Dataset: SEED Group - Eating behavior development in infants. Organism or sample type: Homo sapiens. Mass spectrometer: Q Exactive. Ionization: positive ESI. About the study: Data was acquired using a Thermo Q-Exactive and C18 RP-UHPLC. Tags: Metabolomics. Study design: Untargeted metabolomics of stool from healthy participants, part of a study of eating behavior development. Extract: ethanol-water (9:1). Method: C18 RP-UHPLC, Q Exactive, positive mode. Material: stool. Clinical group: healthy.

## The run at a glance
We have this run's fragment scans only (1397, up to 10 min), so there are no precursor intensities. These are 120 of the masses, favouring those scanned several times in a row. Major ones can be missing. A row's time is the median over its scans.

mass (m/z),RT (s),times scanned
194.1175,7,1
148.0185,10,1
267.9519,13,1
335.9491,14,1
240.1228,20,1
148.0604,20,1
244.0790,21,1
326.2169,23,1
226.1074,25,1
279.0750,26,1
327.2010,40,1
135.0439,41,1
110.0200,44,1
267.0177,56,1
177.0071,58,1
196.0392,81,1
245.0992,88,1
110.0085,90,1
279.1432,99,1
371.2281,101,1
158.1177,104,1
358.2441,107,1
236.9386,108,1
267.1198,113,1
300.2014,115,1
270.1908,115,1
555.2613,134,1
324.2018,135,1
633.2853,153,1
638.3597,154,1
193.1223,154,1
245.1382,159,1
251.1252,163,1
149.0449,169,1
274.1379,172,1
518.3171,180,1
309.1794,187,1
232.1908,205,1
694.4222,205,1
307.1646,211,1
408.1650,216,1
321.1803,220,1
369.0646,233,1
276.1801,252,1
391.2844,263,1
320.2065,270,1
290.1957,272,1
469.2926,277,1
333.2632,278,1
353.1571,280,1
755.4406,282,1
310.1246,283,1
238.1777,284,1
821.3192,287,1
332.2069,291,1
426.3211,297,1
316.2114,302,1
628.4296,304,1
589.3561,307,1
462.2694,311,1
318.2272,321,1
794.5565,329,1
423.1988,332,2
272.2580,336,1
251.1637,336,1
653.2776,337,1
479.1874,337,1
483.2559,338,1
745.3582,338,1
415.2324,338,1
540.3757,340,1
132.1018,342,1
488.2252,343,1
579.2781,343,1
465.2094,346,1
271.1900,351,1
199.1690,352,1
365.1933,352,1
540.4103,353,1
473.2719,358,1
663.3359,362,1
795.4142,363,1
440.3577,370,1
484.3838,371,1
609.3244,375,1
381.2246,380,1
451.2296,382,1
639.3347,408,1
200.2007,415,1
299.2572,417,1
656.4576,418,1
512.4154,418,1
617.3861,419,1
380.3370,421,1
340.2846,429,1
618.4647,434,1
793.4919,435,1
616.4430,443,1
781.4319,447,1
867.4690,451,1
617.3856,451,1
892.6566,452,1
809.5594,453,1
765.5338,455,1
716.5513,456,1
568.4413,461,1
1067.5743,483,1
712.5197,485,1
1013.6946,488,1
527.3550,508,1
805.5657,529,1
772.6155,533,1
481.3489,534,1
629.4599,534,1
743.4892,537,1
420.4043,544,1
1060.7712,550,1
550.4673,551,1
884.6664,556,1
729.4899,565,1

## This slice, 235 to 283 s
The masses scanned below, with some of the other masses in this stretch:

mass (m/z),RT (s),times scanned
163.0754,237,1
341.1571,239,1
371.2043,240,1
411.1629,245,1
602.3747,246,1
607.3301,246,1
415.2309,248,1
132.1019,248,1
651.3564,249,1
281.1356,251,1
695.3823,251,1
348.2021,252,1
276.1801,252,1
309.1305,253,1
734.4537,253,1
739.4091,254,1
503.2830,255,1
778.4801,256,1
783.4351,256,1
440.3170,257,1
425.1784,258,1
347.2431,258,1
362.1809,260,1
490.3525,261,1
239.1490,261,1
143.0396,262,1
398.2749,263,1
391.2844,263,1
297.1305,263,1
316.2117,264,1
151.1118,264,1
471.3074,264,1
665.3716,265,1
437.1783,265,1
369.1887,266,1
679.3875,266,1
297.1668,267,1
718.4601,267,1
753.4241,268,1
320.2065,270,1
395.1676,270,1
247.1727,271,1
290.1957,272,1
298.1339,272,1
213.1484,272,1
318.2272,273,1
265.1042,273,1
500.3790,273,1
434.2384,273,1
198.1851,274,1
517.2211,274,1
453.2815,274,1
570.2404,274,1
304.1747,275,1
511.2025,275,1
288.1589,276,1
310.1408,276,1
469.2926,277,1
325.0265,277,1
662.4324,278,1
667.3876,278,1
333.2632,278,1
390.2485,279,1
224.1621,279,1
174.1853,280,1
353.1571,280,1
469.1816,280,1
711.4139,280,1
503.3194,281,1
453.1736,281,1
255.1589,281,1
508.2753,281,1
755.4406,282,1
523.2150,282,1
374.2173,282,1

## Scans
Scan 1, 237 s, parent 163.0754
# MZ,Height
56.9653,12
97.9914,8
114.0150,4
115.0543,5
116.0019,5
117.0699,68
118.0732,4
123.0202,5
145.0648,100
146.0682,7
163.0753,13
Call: Ion C10H11O2+, likely [M+H]+ of C10H10O2; structure open. Estimated probability 0.95.
Peaks: m/z 163.0753 C10H11O2+ precursor; m/z 145.0648 C10H9O+ (H2O lost); m/z 117.0699 C9H9+ (CH2O2 lost); m/z 115.0543 C9H7+ (CH4O2 lost)

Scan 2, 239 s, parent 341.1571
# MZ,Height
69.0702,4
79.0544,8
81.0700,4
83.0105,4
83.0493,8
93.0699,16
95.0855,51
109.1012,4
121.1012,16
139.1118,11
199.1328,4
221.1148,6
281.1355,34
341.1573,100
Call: Ion C15H26NaO7+, likely [M+Na]+ of C15H26O7; structure open. Estimated probability 0.99.
Peaks: m/z 341.1573 C15H26NaO7+ precursor; m/z 281.1355 C13H22NaO5+ (C2H4O2 lost); m/z 221.1148 C11H18NaO3+; m/z 199.1328 C11H19O3+; m/z 139.1118 C9H15O+; m/z 121.1012 C9H13+; m/z 109.1012 C8H13+; m/z 95.0855 C7H11+; m/z 93.0699 C7H9+; m/z 83.0493 C5H7O+; m/z 83.0105 C2H4NaO2+; m/z 81.0700 C6H9+; m/z 79.0544 C6H7+; m/z 69.0702 C5H9+

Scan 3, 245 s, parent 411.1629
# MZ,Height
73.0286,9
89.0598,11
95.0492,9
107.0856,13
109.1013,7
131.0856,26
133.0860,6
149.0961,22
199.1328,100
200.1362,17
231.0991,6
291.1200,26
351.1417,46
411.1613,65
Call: Ion C18H28NaO9+, likely [M+Na]+ of C18H28O9; structure open. Estimated probability 0.97.
Peaks: m/z 411.1613 C18H28NaO9+ precursor; m/z 351.1417 C16H24NaO7+ (C2H4O2 lost); m/z 291.1200 C14H20NaO5+; m/z 231.0991 C12H16NaO3+; m/z 199.1328 C11H19O3+; m/z 149.0961 C10H13O+; m/z 131.0856 C10H11+; m/z 109.1013 C8H13+; m/z 107.0856 C8H11+; m/z 95.0492 C6H7O+; m/z 89.0598 C4H9O2+; m/z 73.0286 C3H5O2+
Chance of each structure for C18H28O9 [M+Na]+: CC(=O)OCC(OC(C)=O)C1(C)CCC(C(C)(COC(C)=O)OC(C)=O)O1: 0.09; CC(=O)OCC(C)C(OC(C)=O)C1OC(OC(C)=O)CC(OC(C)=O)C1C: 0.03; not listed: 0.88

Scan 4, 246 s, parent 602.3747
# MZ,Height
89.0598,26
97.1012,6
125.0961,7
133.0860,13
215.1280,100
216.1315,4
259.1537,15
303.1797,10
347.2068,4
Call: Ion C27H56NO13+, likely [M+NH4]+ of C27H52O13; structure open. Estimated probability 0.98.
Peaks: m/z 303.1797 C15H27O6+; m/z 259.1537 C13H23O5+; m/z 215.1280 C11H19O4+; m/z 125.0961 C8H13O+; m/z 97.1012 C7H13+; m/z 89.0598 C4H9O2+
Chance of each structure for C27H52O13 [M+NH4]+: O=C(O)CCCCCCCC(=O)OCCOCCOCCOCCOCCOCCOCCOCCOCCO (in silico): 0.15; O=C(CCCCCCCC(=O)OCCOCCOCCOCCOCCO)OCCOCCOCCOCCO (in silico): 0.07; not listed: 0.78

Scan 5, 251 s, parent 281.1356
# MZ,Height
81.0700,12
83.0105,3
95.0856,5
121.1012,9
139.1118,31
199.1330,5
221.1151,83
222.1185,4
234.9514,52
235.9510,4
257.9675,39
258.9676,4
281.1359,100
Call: Ion C13H22NaO5+, likely [M+Na]+ of C13H22O5; structure open. Another ion of the same compound would help confirm this. Estimated probability 0.90.
Peaks: m/z 281.1359 C13H22NaO5+ precursor; m/z 221.1151 C11H18NaO3+ (C2H4O2 lost); m/z 199.1330 C11H19O3+ (C2H3NaO2 lost); m/z 139.1118 C9H15O+; m/z 121.1012 C9H13+; m/z 95.0856 C7H11+; m/z 83.0105 C2H4NaO2+; m/z 81.0700 C6H9+

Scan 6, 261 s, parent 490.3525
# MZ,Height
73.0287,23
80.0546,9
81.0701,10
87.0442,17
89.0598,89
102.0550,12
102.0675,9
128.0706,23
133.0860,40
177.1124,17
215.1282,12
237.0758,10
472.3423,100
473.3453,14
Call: Ion formula probably C29H48NO5+. Estimated probability 0.83.
Peaks: m/z 472.3423 C29H46NO4+ (H2O lost); m/z 237.0758 C12H13O5+; m/z 215.1282 C11H19O4+; m/z 128.0706 C6H10NO2+; m/z 102.0550 C4H8NO2+; m/z 87.0442 C4H7O2+; m/z 81.0701 C6H9+; m/z 73.0287 C3H5O2+

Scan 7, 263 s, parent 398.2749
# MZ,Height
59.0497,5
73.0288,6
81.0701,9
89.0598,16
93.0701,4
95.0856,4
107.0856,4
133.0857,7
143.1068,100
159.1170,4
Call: Ion C18H40NO8+, likely [M+NH4]+ of C18H36O8; structure open. Estimated probability 0.93.
Peaks: m/z 159.1170 C12H15+; m/z 143.1068 C8H15O2+; m/z 107.0856 C8H11+; m/z 95.0856 C7H11+; m/z 93.0701 C7H9+; m/z 89.0598 C4H9O2+; m/z 81.0701 C6H9+; m/z 73.0288 C3H5O2+; m/z 59.0497 C3H7O+

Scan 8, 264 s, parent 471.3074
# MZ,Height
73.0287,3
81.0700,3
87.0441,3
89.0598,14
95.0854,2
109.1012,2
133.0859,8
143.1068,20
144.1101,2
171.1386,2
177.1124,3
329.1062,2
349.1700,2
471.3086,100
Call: Composition C27H44NaO5+; not identified further. Another ion of the same compound would help confirm this. Estimated probability 0.93.
Peaks: m/z 471.3086 C27H44NaO5+ precursor; m/z 171.1386 C10H19O2+; m/z 143.1068 C8H15O2+; m/z 109.1012 C8H13+; m/z 95.0854 C7H11+; m/z 87.0441 C4H7O2+; m/z 81.0700 C6H9+; m/z 73.0287 C3H5O2+

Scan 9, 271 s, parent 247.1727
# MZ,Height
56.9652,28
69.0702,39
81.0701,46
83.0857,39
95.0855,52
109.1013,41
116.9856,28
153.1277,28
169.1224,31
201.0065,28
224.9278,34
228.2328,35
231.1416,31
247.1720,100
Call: Low-mass fragments fit 83.0857 C6H11+, 69.0702 C5H9+.

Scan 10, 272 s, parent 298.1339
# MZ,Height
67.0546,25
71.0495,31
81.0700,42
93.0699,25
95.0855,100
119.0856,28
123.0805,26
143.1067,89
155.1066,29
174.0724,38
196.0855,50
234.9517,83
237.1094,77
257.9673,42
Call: Low-mass fragments fit 119.0856 C9H11+, 95.0855 C7H11+, 93.0699 C7H9+, 81.0700 C6H9+, 71.0495 C4H7O+, 67.0546 C5H7+.

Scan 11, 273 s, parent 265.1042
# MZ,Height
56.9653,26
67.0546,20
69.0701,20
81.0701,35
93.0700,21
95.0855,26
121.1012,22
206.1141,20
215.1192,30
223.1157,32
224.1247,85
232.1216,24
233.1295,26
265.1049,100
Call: Ion formula probably C12H18NaO5+. A better scan would help confirm this. Estimated probability 0.76.
Peaks: m/z 265.1049 C12H18NaO5+ precursor; m/z 121.1012 C9H13+; m/z 95.0855 C7H11+; m/z 93.0700 C7H9+; m/z 81.0701 C6H9+; m/z 69.0701 C5H9+; m/z 67.0546 C5H7+

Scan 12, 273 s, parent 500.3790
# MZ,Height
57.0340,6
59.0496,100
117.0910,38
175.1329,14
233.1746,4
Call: [M+NH4]+ of C24H50O9, probably PPG (8), CC(O)COC(C)COC(C)COC(C)COC(C)COC(C)COC(C)COC(C)CO. Estimated probability 0.72. Class: Organooxygen compounds.
Peaks: m/z 233.1746 C12H25O4+; m/z 175.1329 C9H19O3+; m/z 117.0910 C6H13O2+; m/z 59.0496 C3H7O+; m/z 57.0340 C3H5O+
Chance of each structure for C24H50O9 [M+NH4]+: PPG (8), CC(O)COC(C)COC(C)COC(C)COC(C)COC(C)COC(C)COC(C)CO: 0.72; CC(O)COC(C)COC(C)COC(C)COCC(C)OCC(C)OCC(C)OCC(C)O: 0.06; not listed: 0.22

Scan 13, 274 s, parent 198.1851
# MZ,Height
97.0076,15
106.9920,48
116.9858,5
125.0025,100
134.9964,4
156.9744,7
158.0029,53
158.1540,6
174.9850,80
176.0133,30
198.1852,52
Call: Ion formula probably C12H24NO+. This spectrum alone may not be enough to confirm it. Some main peaks are unassigned, so the spectrum may be mixed.

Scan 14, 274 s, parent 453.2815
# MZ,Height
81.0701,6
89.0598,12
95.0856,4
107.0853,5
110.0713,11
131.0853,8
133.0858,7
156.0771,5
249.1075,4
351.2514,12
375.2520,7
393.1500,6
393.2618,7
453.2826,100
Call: Ion C23H42NaO7+, likely [M+Na]+ of C23H42O7; structure open. A better scan would help confirm this. Estimated probability 0.88.
Peaks: m/z 453.2826 C23H42NaO7+ precursor; m/z 393.2618 C21H38NaO5+ (C2H4O2 lost); m/z 131.0853 C10H11+; m/z 107.0853 C8H11+; m/z 95.0856 C7H11+; m/z 89.0598 C4H9O2+; m/z 81.0701 C6H9+

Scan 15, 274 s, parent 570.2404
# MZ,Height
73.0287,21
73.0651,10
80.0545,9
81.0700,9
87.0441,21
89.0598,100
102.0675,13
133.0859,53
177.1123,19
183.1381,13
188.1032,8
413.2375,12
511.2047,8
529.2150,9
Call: Low-mass fragments fit 89.0598 C4H9O2+, 87.0441 C4H7O2+, 81.0700 C6H9+, 73.0651 C4H9O+, 73.0287 C3H5O2+. Possible markers: 89.0598 (polyethylene glycol unit).

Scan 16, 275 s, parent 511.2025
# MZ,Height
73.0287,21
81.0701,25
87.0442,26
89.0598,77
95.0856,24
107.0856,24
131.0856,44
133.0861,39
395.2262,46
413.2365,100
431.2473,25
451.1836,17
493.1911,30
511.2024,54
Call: Neutral losses: H2O to 493.1911, C2H4O2 to 451.1836, SO3 to 431.2473. Low-mass fragments fit 131.0856 C10H11+, 107.0856 C8H11+, 95.0856 C7H11+, 89.0598 C4H9O2+, 87.0442 C4H7O2+, 81.0701 C6H9+, 73.0287 C3H5O2+. Possible markers: 89.0598 (polyethylene glycol unit).

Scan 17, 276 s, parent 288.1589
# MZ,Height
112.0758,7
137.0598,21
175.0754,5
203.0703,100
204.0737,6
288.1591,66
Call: Composition C17H22NO3+; not identified further. Estimated probability 1.00. Class: Phenols.
Peaks: m/z 288.1591 C17H22NO3+ precursor; m/z 203.0703 C12H11O3+ (C5H11N lost); m/z 175.0754 C11H11O2+; m/z 137.0598 C8H9O2+; m/z 112.0758 C6H10NO+

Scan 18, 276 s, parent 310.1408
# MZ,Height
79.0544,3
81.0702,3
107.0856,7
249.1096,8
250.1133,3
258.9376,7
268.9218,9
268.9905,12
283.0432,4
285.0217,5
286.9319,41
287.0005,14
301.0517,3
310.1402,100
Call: Composition C17H21NNaO3+; not identified further. Another ion of the same compound would help confirm this.

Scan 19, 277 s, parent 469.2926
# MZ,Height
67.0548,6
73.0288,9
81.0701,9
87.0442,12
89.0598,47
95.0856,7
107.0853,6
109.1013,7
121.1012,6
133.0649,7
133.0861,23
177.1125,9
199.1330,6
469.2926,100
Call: Ion formula probably C27H42NaO5+. Another ion of the same compound would help confirm this. Estimated probability 0.73.
Peaks: m/z 469.2926 C27H42NaO5+ precursor; m/z 199.1330 C11H19O3+; m/z 133.0649 C9H9O+; m/z 121.1012 C9H13+; m/z 109.1013 C8H13+; m/z 107.0853 C8H11+; m/z 95.0856 C7H11+; m/z 87.0442 C4H7O2+; m/z 81.0701 C6H9+; m/z 73.0288 C3H5O2+; m/z 67.0548 C5H7+

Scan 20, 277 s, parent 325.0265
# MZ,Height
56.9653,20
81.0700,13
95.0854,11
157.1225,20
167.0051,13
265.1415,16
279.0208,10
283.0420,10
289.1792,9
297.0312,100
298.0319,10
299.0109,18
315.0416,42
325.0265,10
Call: Neutral losses: CO to 297.0312, CH2O2 to 279.0208. Low-mass fragments fit 95.0854 C7H11+, 81.0700 C6H9+.

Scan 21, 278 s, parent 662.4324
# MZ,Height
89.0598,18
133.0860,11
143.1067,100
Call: [M+NH4]+ of C30H60O14, probably CCCCCC(=O)OCCOCCOCCOCCOCCOCCOCCOCCOCCOCCOCCOCCO. Estimated probability 0.74.
Peaks: m/z 143.1067 C8H15O2+ (*CCOC(=O)CCCCC); m/z 89.0598 C4H9O2+ (*CCOCCO)
Chance of each structure for C30H60O14 [M+NH4]+: CCCCCC(=O)OCCOCCOCCOCCOCCOCCOCCOCCOCCOCCOCCOCCO: 0.74; not listed: 0.26

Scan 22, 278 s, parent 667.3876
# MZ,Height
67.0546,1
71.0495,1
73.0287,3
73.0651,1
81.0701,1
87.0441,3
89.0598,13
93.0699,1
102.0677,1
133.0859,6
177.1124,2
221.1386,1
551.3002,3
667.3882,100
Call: Elutes with scan 21, and the two masses fit one molecule, C30H60O14, as [M+NH4]+ there and [M+Na]+ here. [M+Na]+ of C30H60O14; best candidate, uncertain: CCCCCC(=O)OCCOCCOCCOCCOCCOCCOCCOCCOCCOCCOCCOCCO. Estimated probability 0.70. Class: Fatty Acyls. Another ion of the same compound would help confirm this.
Peaks: m/z 667.3882 C30H60NaO14+ precursor; m/z 221.1386 C10H21O5+; m/z 177.1124 C8H17O4+; m/z 93.0699 C7H9+; m/z 89.0598 C4H9O2+; m/z 87.0441 C4H7O2+; m/z 81.0701 C6H9+; m/z 73.0651 C4H9O+; m/z 73.0287 C3H5O2+; m/z 71.0495 C4H7O+; m/z 67.0546 C5H7+

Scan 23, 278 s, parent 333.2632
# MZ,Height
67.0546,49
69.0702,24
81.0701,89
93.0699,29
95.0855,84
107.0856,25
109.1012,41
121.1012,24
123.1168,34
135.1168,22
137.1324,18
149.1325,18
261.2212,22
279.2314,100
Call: Ion C18H37O5+, likely [M+H]+ of C18H36O5; structure open. Estimated probability 0.99. Class: Fatty Acyls.
Peaks: m/z 279.2314 C18H31O2+ (3 H2O lost); m/z 261.2212 C18H29O+; m/z 149.1325 C11H17+; m/z 137.1324 C10H17+; m/z 135.1168 C10H15+; m/z 123.1168 C9H15+; m/z 121.1012 C9H13+; m/z 109.1012 C8H13+; m/z 107.0856 C8H11+; m/z 95.0855 C7H11+; m/z 93.0699 C7H9+; m/z 81.0701 C6H9+; m/z 69.0702 C5H9+; m/z 67.0546 C5H7+
Chance of each structure for C18H36O5 [M+H]+: CCCCCC(O)C(O)CC(O)CCCCCCCCC(=O)O (in silico): 0.05; 9,10,13-trihydroxystearic acid, CCCCCC(O)CCC(O)C(O)CCCCCCCC(=O)O: 0.04; 9,12,13-trihydroxyoctadecanoic acid, CCCCCC(O)C(O)CCC(O)CCCCCCCC(=O)O (in silico): 0.03; not listed: 0.88

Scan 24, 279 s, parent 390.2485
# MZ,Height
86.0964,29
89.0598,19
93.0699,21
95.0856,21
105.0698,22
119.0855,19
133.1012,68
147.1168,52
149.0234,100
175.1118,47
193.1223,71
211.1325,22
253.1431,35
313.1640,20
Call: Low-mass fragments fit 147.1168 C11H15+, 119.0855 C9H11+, 105.0698 C8H9+, 95.0856 C7H11+, 93.0699 C7H9+, 89.0598 C4H9O2+, 86.0964 C5H12N+. Possible markers: 89.0598 (polyethylene glycol unit), 86.0964 (leucine or isoleucine immonium).

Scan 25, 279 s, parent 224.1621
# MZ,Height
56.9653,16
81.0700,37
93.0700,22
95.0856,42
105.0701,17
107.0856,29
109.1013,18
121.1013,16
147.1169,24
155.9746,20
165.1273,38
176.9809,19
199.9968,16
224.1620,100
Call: No confident match or formula.

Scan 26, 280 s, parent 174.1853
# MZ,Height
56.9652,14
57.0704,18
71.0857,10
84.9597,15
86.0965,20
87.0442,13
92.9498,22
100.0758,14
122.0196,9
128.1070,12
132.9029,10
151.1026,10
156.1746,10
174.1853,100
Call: Composition C10H24NO+; not identified further. May be an in-source fragment.

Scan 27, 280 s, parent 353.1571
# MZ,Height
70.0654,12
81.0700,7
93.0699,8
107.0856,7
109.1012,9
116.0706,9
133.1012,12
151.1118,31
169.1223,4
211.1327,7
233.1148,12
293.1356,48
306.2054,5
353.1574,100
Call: Neutral losses: C2H4O2 to 293.1356. Low-mass fragments fit 116.0706 C5H10NO2+, 109.1012 C8H13+, 107.0856 C8H11+, 93.0699 C7H9+, 81.0700 C6H9+, 70.0654 C4H8N+. Possible markers: 70.0654 (proline immonium).

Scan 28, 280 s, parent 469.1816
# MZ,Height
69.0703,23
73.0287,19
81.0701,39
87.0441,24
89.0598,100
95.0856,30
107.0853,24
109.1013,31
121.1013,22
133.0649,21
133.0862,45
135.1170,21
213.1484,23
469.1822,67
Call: Composition C24H30NaO8+; not identified further. A better scan would help confirm this. Estimated probability 0.90.
Peaks: m/z 469.1822 C24H30NaO8+ precursor; m/z 213.1484 C12H21O3+; m/z 135.1170 C10H15+; m/z 133.0649 C9H9O+; m/z 121.1013 C9H13+; m/z 109.1013 C8H13+; m/z 107.0853 C8H11+; m/z 95.0856 C7H11+; m/z 89.0598 C4H9O2+; m/z 87.0441 C4H7O2+; m/z 81.0701 C6H9+; m/z 73.0287 C3H5O2+; m/z 69.0703 C5H9+

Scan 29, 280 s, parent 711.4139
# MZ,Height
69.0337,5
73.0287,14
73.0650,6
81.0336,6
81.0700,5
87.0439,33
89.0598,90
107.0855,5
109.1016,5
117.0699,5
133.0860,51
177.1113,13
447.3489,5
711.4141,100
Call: Ion C32H64NaO15+, likely [M+Na]+ of C32H64O15; structure open. Another ion of the same compound would help confirm this. Estimated probability 0.92.
Peaks: m/z 711.4141 C32H64NaO15+ precursor; m/z 177.1113 C8H17O4+; m/z 117.0699 C9H9+; m/z 109.1016 C8H13+; m/z 107.0855 C8H11+; m/z 89.0598 C4H9O2+; m/z 87.0439 C4H7O2+; m/z 81.0700 C6H9+; m/z 81.0336 C5H5O+; m/z 73.0650 C4H9O+; m/z 73.0287 C3H5O2+; m/z 69.0337 C4H5O+

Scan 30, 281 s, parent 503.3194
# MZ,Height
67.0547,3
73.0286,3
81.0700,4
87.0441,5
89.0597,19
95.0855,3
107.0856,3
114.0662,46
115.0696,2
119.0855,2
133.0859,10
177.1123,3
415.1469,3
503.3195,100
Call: Low-mass fragments fit 107.0856 C8H11+, 95.0855 C7H11+, 89.0597 C4H9O2+, 87.0441 C4H7O2+, 81.0700 C6H9+, 73.0286 C3H5O2+, 67.0547 C5H7+. Possible markers: 89.0597 (polyethylene glycol unit).

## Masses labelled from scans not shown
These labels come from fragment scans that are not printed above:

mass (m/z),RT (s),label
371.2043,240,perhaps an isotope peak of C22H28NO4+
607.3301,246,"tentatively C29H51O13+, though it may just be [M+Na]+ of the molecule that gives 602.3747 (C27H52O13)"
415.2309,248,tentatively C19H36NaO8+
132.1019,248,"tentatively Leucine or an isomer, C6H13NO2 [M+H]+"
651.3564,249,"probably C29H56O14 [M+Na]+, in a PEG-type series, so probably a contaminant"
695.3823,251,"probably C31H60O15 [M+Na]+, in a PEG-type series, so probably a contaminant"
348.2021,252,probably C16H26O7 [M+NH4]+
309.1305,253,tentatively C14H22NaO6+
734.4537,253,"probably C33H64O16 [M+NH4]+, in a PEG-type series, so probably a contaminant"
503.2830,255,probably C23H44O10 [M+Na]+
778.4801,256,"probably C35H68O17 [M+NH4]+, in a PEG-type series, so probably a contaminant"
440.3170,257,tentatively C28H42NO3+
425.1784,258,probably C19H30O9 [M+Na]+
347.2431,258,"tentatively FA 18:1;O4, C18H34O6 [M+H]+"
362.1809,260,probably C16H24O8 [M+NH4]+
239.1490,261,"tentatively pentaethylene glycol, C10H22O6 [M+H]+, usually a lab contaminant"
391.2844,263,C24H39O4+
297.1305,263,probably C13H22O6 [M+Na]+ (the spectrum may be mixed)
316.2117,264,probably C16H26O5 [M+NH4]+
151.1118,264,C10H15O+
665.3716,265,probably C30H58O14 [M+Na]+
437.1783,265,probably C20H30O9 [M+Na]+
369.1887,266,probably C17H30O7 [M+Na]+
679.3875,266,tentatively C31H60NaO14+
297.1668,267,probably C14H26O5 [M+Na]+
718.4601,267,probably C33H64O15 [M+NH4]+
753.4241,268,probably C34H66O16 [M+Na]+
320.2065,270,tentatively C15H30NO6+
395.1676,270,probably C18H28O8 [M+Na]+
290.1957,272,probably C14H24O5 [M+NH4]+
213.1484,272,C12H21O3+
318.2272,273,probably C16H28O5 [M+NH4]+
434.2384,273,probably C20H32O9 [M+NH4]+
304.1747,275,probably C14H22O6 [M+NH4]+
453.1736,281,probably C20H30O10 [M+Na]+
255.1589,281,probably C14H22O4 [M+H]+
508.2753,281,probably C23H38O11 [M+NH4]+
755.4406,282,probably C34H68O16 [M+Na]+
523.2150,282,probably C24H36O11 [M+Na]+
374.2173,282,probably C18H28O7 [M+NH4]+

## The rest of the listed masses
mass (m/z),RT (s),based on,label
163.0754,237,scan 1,probably C10H10O2 [M+H]+
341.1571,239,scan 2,probably C15H26O7 [M+Na]+
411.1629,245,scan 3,probably C18H28O9 [M+Na]+
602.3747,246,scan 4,"probably C27H52O13 [M+NH4]+, in a PEG-type series, so probably a contaminant"
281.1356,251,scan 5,probably C13H22O5 [M+Na]+
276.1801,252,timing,probably [M+NH4]+ of the molecule that gives 281.1356 (C13H22O5)
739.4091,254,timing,"probably [M+Na]+ of the molecule that gives 734.4537 (C33H64O16), in a PEG-type series, so probably a contaminant"
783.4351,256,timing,"probably [M+Na]+ of the molecule that gives 778.4801 (C35H68O17), in a PEG-type series, so probably a contaminant"
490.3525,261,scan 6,tentatively C29H48NO5+
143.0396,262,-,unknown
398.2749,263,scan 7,probably C18H36O8 [M+NH4]+
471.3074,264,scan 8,probably C27H44NaO5+
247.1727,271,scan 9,unknown
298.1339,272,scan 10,unknown
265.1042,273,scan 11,tentatively C12H18NaO5+
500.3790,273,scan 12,"likely PPG (8), C24H50O9 [M+NH4]+, usually a lab contaminant"
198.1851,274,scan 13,tentatively C12H24NO+ (the spectrum may be mixed)
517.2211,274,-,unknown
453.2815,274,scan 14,probably C23H42O7 [M+Na]+
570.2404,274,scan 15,unknown
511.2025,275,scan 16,unknown
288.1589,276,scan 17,C17H22NO3+
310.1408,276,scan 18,probably C17H21NNaO3+
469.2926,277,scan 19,tentatively C27H42NaO5+
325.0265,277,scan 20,unknown
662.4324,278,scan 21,"likely CCCCCC(=O)OCCOCCOCCOCCOCCOCCOCCOCCOCCOCCOCCOCCO, C30H60O14 [M+NH4]+, usually a lab contaminant"
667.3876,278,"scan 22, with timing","probably [M+Na]+ of the molecule that gives 662.4324 (C30H60O14), usually a lab contaminant"
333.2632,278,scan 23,probably C18H36O5 [M+H]+
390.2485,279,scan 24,unknown
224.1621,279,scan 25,unknown
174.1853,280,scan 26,probably C10H24NO+
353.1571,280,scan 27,unknown
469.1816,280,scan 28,probably C24H30NaO8+
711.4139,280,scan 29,probably C32H64O15 [M+Na]+
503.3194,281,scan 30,unknown

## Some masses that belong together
- At 251 s, 2 masses probably come from one molecule, C13H22O5: 281.1356 [M+Na]+ and 276.1801 [M+NH4]+.
- At 253 s, 2 masses probably come from one molecule, C33H64O16, in a PEG-type series, so probably a contaminant: 734.4537 [M+NH4]+ and 739.4091 [M+Na]+.
- At 256 s, 2 masses probably come from one molecule, C35H68O17, in a PEG-type series, so probably a contaminant: 778.4801 [M+NH4]+ and 783.4351 [M+Na]+.
- At 278 s, 2 masses probably come from one molecule, likely CCCCCC(=O)OCCOCCOCCOCCOCCOCCOCCOCCOCCOCCOCCOCCO (C30H60O14), usually a lab contaminant: 662.4324 [M+NH4]+ and 667.3876 [M+Na]+.